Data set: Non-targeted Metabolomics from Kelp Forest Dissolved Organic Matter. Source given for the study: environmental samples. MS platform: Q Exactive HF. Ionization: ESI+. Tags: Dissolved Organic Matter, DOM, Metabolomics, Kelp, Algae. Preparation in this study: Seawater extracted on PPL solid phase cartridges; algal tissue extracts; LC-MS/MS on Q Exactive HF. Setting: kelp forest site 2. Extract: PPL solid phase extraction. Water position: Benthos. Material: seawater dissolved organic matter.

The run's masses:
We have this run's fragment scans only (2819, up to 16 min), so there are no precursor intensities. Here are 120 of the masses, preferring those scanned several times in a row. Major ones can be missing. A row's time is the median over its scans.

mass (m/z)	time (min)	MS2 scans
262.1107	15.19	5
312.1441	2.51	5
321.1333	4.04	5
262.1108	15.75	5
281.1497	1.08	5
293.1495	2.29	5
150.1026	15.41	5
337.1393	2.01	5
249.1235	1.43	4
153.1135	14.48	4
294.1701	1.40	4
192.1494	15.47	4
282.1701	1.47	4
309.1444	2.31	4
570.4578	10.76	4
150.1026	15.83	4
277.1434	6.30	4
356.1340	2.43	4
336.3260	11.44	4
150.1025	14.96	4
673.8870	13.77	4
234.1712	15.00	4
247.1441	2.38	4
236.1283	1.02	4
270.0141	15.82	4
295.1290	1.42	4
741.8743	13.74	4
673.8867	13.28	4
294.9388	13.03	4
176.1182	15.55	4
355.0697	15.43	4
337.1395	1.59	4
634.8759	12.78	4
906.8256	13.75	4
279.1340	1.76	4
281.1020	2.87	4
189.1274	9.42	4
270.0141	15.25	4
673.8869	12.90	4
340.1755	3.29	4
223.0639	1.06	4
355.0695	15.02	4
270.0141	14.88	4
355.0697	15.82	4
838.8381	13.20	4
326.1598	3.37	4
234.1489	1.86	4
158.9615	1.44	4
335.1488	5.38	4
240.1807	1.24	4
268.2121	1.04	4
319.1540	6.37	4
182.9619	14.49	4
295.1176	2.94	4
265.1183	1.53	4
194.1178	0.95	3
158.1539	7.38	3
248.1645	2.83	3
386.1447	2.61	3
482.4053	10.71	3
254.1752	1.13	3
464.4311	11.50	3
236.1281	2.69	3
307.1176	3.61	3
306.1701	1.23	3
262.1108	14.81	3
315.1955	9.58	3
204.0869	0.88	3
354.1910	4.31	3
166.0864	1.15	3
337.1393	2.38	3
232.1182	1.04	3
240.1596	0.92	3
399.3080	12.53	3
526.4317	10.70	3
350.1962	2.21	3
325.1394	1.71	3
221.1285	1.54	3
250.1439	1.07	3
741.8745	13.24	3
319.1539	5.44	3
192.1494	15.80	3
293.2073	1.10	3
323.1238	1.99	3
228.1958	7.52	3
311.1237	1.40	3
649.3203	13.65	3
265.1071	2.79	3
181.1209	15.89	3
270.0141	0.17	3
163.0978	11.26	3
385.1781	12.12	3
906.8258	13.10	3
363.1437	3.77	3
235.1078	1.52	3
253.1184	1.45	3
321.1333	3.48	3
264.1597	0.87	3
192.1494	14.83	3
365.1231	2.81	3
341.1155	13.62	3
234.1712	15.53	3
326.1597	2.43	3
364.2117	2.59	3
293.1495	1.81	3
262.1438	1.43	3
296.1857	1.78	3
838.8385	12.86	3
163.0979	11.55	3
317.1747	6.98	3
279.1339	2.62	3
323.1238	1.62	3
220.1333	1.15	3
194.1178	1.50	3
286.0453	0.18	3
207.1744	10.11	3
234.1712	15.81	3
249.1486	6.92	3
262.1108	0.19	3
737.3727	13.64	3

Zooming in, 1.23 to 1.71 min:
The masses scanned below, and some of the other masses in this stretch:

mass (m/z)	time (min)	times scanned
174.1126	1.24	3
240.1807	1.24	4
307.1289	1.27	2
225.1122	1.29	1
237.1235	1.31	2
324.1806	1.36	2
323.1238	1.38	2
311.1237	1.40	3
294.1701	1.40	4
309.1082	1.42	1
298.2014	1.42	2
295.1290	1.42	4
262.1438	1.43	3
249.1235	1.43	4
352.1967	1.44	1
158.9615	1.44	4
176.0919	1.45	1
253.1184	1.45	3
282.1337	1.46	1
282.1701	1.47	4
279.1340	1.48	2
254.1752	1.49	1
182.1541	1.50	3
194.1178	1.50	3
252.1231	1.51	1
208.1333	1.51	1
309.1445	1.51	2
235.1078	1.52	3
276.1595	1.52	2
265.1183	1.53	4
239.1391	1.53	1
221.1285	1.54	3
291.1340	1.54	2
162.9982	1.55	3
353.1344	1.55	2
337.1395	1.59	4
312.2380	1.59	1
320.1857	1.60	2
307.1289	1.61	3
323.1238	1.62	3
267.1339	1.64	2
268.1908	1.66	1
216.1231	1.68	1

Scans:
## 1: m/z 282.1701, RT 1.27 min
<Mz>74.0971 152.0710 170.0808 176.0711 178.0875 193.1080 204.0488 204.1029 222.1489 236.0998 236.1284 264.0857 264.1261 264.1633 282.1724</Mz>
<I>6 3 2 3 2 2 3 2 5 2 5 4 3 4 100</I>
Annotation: Ion C15H24NO4+, likely [M+H]+ of C15H23NO4; structure open.
Peak formulas, by exact mass: 282.1724 = C15H24NO4+ precursor; 236.1284 = C13H18NO3+ loss of C2H6O; 222.1489 = C13H20NO2+ loss of C2H4O2; 204.1029 = C12H14NO2+; 178.0875 = C10H12NO2+; 170.0808 = C8H12NO3+; 152.0710 = C8H10NO2+; 74.0971 = C4H12N+

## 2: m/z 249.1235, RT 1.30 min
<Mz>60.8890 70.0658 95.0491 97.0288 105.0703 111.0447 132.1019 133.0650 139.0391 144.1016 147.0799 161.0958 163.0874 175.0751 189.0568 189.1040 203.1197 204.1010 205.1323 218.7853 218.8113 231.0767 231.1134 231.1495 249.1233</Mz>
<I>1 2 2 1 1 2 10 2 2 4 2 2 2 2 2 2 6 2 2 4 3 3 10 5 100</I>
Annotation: Ion formula probably C13H17N2O3+.

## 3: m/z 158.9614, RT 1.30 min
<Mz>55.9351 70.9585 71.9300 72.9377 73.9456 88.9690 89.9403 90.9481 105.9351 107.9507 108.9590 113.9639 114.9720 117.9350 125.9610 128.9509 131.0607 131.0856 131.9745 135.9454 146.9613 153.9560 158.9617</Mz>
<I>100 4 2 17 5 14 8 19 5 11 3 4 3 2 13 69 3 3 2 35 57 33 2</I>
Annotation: Reads as salt cluster ion.

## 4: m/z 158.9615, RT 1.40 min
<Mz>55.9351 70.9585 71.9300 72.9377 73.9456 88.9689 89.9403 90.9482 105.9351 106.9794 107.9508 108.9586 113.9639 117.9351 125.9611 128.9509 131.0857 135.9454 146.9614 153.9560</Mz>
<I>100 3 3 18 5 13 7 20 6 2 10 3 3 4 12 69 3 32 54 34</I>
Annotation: Reads as salt cluster ion.

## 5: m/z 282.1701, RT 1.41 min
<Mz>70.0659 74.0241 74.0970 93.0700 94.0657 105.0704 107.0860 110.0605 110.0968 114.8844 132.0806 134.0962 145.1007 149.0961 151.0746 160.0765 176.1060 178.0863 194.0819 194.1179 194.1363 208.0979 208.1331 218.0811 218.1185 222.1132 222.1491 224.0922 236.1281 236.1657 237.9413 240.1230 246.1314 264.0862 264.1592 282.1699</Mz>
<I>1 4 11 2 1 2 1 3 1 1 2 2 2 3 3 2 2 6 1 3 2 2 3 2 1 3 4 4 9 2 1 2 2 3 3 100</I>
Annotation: Ion C15H24NO4+, likely [M+H]+ of C15H23NO4; structure open.
Peak formulas, by exact mass: 282.1699 = C15H24NO4+ precursor; 264.1592 = C15H22NO3+ loss of H2O; 240.1230 = C12H18NO4+ loss of C3H6; 236.1657 = C14H22NO2+ loss of CH2O2; 236.1281 = C13H18NO3+ loss of C2H6O; 224.0922 = C11H14NO4+ loss of C4H10; 222.1491 = C13H20NO2+ loss of C2H4O2; 222.1132 = C12H16NO3+ loss of C3H8O; 218.1185 = C13H16NO2+; 208.1331 = C12H18NO2+ loss of C3H6O2; 208.0979 = C11H14NO3+ loss of C4H10O; 194.1179 = C11H16NO2+ loss of C4H8O2; 194.0819 = C10H12NO3+ loss of C5H12O; 178.0863 = C10H12NO2+; 149.0961 = C10H13O+; 145.1007 = C11H13+; 134.0962 = C9H12N+; 132.0806 = C9H10N+; 110.0968 = C7H12N+; 110.0605 = C6H8NO+; 107.0860 = C8H11+; 105.0704 = C8H9+; 94.0657 = C6H8N+; 93.0700 = C7H9+; 74.0970 = C4H12N+; 74.0241 = C2H4NO2+; 70.0659 = C4H8N+

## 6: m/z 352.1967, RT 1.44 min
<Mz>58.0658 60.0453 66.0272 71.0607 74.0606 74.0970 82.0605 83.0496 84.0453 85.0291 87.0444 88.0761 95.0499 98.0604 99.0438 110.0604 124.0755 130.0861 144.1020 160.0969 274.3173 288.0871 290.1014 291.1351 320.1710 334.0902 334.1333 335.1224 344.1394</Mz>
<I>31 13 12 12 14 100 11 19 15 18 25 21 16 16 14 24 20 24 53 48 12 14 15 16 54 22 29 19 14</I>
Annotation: Ion C15H30NO8+, likely [M+H]+ of C15H29NO8; structure open. Likely class: Organooxygen compounds. This scan alone may not settle the call.
Peak formulas, by exact mass: 320.1710 = C14H26NO7+ loss of CH4O; 160.0969 = C7H14NO3+; 144.1020 = C7H14NO2+; 130.0861 = C6H12NO2+; 124.0755 = C7H10NO+; 110.0604 = C6H8NO+; 99.0438 = C5H7O2+; 98.0604 = C5H8NO+; 95.0499 = C6H7O+; 88.0761 = C4H10NO+; 87.0444 = C4H7O2+; 85.0291 = C4H5O2+; 84.0453 = C4H6NO+; 83.0496 = C5H7O+; 74.0970 = C4H12N+; 74.0606 = C3H8NO+; 60.0453 = C2H6NO+; 58.0658 = C3H8N+

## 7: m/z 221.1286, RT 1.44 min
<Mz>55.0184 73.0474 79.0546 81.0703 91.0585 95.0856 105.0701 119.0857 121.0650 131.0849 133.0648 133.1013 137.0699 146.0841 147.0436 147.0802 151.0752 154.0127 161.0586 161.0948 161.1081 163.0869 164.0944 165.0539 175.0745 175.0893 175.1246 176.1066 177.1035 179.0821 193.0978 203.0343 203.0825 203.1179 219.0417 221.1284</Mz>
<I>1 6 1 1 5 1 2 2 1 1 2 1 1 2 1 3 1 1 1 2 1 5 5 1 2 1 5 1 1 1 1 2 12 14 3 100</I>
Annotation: Ion formula probably C12H17N2O2+.

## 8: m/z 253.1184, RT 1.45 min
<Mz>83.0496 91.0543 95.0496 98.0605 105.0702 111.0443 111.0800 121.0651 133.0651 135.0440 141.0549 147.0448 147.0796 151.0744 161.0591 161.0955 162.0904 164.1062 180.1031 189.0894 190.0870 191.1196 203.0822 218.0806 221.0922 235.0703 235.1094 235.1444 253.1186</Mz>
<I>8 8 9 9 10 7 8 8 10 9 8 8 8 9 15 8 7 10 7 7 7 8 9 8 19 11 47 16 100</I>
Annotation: Ion C12H17N2O4+, likely [M+H]+ of C12H16N2O4; structure open.

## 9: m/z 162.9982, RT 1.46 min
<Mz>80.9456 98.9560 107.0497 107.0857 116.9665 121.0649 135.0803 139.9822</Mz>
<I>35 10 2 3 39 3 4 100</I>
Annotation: Reads as inorganic or metal-containing ion.

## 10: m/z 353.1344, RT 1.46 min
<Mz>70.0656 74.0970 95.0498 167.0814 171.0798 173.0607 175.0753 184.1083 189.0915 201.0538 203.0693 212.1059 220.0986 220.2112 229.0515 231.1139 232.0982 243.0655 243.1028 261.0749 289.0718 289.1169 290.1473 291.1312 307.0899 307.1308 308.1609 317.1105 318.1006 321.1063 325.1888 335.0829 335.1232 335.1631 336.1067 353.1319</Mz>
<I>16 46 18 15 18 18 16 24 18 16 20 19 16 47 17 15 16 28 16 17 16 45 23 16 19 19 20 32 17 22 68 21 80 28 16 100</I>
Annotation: Ion formula probably C16H21N2O7+. This scan alone may not settle the call.

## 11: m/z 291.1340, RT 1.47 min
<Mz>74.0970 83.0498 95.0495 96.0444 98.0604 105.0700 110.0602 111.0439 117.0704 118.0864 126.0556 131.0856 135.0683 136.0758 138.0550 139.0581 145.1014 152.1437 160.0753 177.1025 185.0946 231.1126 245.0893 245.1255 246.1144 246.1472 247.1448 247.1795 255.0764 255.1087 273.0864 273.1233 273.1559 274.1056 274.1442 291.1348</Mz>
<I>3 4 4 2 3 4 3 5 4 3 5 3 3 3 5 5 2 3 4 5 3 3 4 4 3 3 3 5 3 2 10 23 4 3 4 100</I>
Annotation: Ion C15H19N2O4+, likely [M+H]+ of C15H18N2O4; structure open.
Peak formulas, by exact mass: 291.1348 = C15H19N2O4+ precursor; 273.1233 = C15H17N2O3+ loss of H2O; 247.1448 = C14H19N2O2+ loss of CO2; 231.1126 = C13H15N2O2+ loss of C2H4O2; 177.1025 = C10H13N2O+; 160.0753 = C10H10NO+; 145.1014 = C11H13+; 138.0550 = C7H8NO2+; 136.0758 = C8H10NO+; 135.0683 = C8H9NO+•; 131.0856 = C10H11+; 126.0556 = C6H8NO2+; 118.0864 = C5H12NO2+; 117.0704 = C9H9+; 111.0439 = C6H7O2+; 110.0602 = C6H8NO+; 105.0700 = C8H9+; 98.0604 = C5H8NO+; 96.0444 = C5H6NO+; 95.0495 = C6H7O+; 83.0498 = C5H7O+; 74.0970 = C4H12N+

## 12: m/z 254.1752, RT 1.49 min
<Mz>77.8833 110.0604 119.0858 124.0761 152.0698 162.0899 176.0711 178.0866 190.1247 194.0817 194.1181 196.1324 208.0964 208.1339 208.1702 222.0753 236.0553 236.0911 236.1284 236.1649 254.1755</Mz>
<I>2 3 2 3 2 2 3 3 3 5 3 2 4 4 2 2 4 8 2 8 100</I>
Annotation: Ion formula probably C14H24NO3+.

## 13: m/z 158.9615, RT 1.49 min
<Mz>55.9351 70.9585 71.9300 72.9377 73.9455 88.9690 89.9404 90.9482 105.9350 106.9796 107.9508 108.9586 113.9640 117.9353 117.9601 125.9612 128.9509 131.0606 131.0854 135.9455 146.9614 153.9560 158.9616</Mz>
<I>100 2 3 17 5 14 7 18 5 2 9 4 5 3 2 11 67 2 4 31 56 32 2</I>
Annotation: Reads as salt cluster ion.

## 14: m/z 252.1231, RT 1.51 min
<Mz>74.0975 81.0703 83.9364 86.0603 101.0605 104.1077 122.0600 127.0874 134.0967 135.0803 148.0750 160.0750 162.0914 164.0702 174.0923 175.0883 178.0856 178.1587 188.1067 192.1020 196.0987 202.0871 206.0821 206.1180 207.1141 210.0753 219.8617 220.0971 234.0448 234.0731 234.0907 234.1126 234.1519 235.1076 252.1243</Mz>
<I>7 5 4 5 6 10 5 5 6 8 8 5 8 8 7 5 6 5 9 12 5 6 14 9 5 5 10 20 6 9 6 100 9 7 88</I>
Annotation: Ion C13H18NO4+, likely [M+H]+ of C13H17NO4; structure open.
Peak formulas, by exact mass: 252.1243 = C13H18NO4+ precursor; 234.1126 = C13H16NO3+ loss of H2O; 220.0971 = C12H14NO3+ loss of CH4O; 206.1180 = C12H16NO2+ loss of CH2O2; 206.0821 = C11H12NO3+ loss of C2H6O; 202.0871 = C12H12NO2+; 192.1020 = C11H14NO2+ loss of C2H4O2; 188.1067 = C12H14NO+ loss of CH2O2 + H2O; 174.0923 = C11H12NO+ loss of C2H6O3; 164.0702 = C9H10NO2+ loss of C4H8O2; 162.0914 = C10H12NO+ loss of C3H6O3; 135.0803 = C9H11O+; 134.0967 = C9H12N+; 122.0600 = C7H8NO+; 104.1077 = C5H14NO+; 101.0605 = C5H9O2+; 86.0603 = C4H8NO+; 81.0703 = C6H9+; 74.0975 = C4H12N+

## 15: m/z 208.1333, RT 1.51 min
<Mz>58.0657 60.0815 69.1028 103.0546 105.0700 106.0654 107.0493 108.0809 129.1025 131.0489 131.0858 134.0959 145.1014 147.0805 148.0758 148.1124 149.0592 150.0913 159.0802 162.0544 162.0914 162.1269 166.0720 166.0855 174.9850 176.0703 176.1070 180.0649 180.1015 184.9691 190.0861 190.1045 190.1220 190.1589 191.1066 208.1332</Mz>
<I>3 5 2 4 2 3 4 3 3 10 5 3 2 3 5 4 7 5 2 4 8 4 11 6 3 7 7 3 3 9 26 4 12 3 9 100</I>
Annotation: The ion is C12H18NO2+.

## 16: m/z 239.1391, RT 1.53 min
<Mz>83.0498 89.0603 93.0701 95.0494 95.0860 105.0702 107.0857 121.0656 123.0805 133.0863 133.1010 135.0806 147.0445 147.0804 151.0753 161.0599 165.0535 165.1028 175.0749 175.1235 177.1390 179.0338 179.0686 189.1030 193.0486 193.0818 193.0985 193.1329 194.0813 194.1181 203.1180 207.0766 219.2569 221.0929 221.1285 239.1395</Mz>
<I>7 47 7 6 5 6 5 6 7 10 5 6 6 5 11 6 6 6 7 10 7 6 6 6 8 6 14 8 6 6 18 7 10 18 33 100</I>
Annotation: Ion formula probably C12H19N2O3+.
Peak formulas, by exact mass: 239.1395 = C12H19N2O3+ precursor; 221.1285 = C12H17N2O2+ loss of H2O; 203.1180 = C12H15N2O+ loss of 2 H2O; 194.1181 = C11H16NO2+ loss of CH3NO; 194.0813 = C10H12NO3+ loss of C2H7N; 193.0985 = C10H13N2O2+ loss of C2H6O; 189.1030 = C11H13N2O+; 177.1390 = C11H17N2+ loss of CH2O3; 175.1235 = C11H15N2+ loss of CH2O2 + H2O; 175.0749 = C11H11O2+; 165.1028 = C9H13N2O+ loss of C3H6O2; 161.0599 = C10H9O2+; 151.0753 = C9H11O2+ loss of C3H8N2O; 147.0804 = C10H11O+ loss of C2H8N2O2; 147.0445 = C9H7O2+; 135.0806 = C9H11O+; 133.1010 = C10H13+; 123.0805 = C8H11O+; 121.0656 = C8H9O+; 107.0857 = C8H11+; 105.0702 = C8H9+; 95.0860 = C7H11+; 95.0494 = C6H7O+; 93.0701 = C7H9+; 83.0498 = C5H7O+

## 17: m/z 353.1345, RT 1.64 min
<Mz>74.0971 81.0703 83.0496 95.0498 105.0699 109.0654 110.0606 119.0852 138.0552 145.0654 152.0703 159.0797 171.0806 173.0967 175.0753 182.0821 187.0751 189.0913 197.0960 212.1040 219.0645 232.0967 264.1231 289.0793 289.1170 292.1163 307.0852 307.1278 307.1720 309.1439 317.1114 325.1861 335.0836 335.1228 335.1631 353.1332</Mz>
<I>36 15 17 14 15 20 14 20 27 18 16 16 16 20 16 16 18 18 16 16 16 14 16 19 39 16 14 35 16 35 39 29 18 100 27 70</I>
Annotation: Ion formula probably C16H21N2O7+. This scan alone may not settle the call.
Peak formulas, by exact mass: 353.1332 = C16H21N2O7+ precursor; 289.1170 = C12H19NO7+•; 264.1231 = C14H18NO4+ loss of C2H3NO3; 232.0967 = C13H14NO3+; 212.1040 = C11H16O4+•; 197.0960 = C14H13O+; 189.0913 = C12H13O2+; 187.0751 = C12H11O2+; 182.0821 = C9H12NO3+; 175.0753 = C11H11O2+; 173.0967 = C12H13O+; 171.0806 = C12H11O+; 152.0703 = C8H10NO2+; 145.0654 = C10H9O+; 138.0552 = C7H8NO2+; 119.0852 = C9H11+; 110.0606 = C6H8NO+; 109.0654 = C7H9O+; 105.0699 = C8H9+; 95.0498 = C6H7O+; 83.0496 = C5H7O+; 81.0703 = C6H9+; 74.0971 = C4H12N+

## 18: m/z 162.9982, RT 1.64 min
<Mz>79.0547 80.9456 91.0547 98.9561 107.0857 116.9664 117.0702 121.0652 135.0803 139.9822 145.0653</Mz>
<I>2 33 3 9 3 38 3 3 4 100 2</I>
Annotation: Reads as inorganic or metal-containing ion.

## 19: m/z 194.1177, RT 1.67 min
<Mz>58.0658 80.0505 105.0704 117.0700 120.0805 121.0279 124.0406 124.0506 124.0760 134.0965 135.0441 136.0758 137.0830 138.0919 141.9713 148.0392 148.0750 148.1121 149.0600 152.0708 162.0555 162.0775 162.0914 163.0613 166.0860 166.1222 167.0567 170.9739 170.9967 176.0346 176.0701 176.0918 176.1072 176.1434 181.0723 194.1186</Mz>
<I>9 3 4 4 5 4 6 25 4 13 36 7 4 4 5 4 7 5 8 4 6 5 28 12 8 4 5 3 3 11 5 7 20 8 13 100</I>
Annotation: Ion C11H16NO2+, likely [M+H]+ of C11H15NO2; structure open.
Peak formulas, by exact mass: 194.1186 = C11H16NO2+ precursor; 176.1072 = C11H14NO+ loss of H2O; 166.1222 = C10H16NO+ loss of CO; 166.0860 = C9H12NO2+ loss of C2H4; 162.0914 = C10H12NO+ loss of CH4O; 152.0708 = C8H10NO2+ loss of C3H6; 149.0600 = C9H9O2+ loss of C2H7N; 148.1121 = C10H14N+ loss of CH2O2; 138.0919 = C8H12NO+ loss of C3H4O; 137.0830 = C8H11NO+•; 136.0758 = C8H10NO+ loss of C3H6O; 135.0441 = C8H7O2+ loss of C3H9N; 134.0965 = C9H12N+ loss of C2H4O2; 124.0760 = C7H10NO+ loss of C4H6O; 124.0406 = C6H6NO2+ loss of C5H10; 121.0279 = C7H5O2+ loss of C4H11N; 120.0805 = C8H10N+ loss of C3H6O2; 117.0700 = C9H9+ loss of C2H7NO2; 105.0704 = C8H9+ loss of C3H7NO2; 80.0505 = C5H6N+; 58.0658 = C3H8N+

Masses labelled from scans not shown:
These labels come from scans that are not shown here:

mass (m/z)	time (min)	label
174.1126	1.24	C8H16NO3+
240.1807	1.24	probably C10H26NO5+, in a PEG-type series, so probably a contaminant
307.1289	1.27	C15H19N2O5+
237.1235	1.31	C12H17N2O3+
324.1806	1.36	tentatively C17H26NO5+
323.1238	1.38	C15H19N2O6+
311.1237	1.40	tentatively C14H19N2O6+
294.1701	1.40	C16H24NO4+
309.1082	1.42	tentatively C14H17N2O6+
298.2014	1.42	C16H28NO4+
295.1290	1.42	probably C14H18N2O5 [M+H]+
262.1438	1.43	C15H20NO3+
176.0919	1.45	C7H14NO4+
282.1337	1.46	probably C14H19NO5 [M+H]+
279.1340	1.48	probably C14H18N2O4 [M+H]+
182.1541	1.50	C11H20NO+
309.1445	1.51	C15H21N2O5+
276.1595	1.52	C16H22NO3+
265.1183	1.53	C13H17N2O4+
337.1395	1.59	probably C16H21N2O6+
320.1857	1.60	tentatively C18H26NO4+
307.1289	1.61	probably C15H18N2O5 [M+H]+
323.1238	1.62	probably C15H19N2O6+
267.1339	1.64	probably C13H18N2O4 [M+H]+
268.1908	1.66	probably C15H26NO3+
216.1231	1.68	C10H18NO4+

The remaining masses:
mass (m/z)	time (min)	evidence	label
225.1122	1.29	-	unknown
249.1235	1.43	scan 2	tentatively C13H17N2O3+
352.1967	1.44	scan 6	probably C15H29NO8 [M+H]+
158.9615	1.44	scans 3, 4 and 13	probably a salt cluster ion
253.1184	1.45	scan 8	probably C12H16N2O4 [M+H]+
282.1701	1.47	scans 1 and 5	probably C15H23NO4 [M+H]+
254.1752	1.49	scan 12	tentatively C14H24NO3+
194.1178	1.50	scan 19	probably C11H15NO2 [M+H]+
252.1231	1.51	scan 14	probably C13H17NO4 [M+H]+
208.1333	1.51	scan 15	probably C12H18NO2+
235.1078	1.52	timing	probably [M+H-H2O]+ of the molecule that gives 253.1184 (C12H16N2O4)
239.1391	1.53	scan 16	tentatively C12H19N2O3+
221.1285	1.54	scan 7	tentatively C12H17N2O2+
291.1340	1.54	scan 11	probably C15H18N2O4 [M+H]+
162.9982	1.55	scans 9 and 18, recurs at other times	probably an inorganic or metal-containing ion (perhaps background, or a peak's tail)
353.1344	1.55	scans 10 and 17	tentatively C16H21N2O7+
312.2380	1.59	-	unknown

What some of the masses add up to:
- At 1.45 min, 2 masses probably come from one molecule, C12H16N2O4: 253.1184 [M+H]+ and 235.1078 [M+H-H2O]+.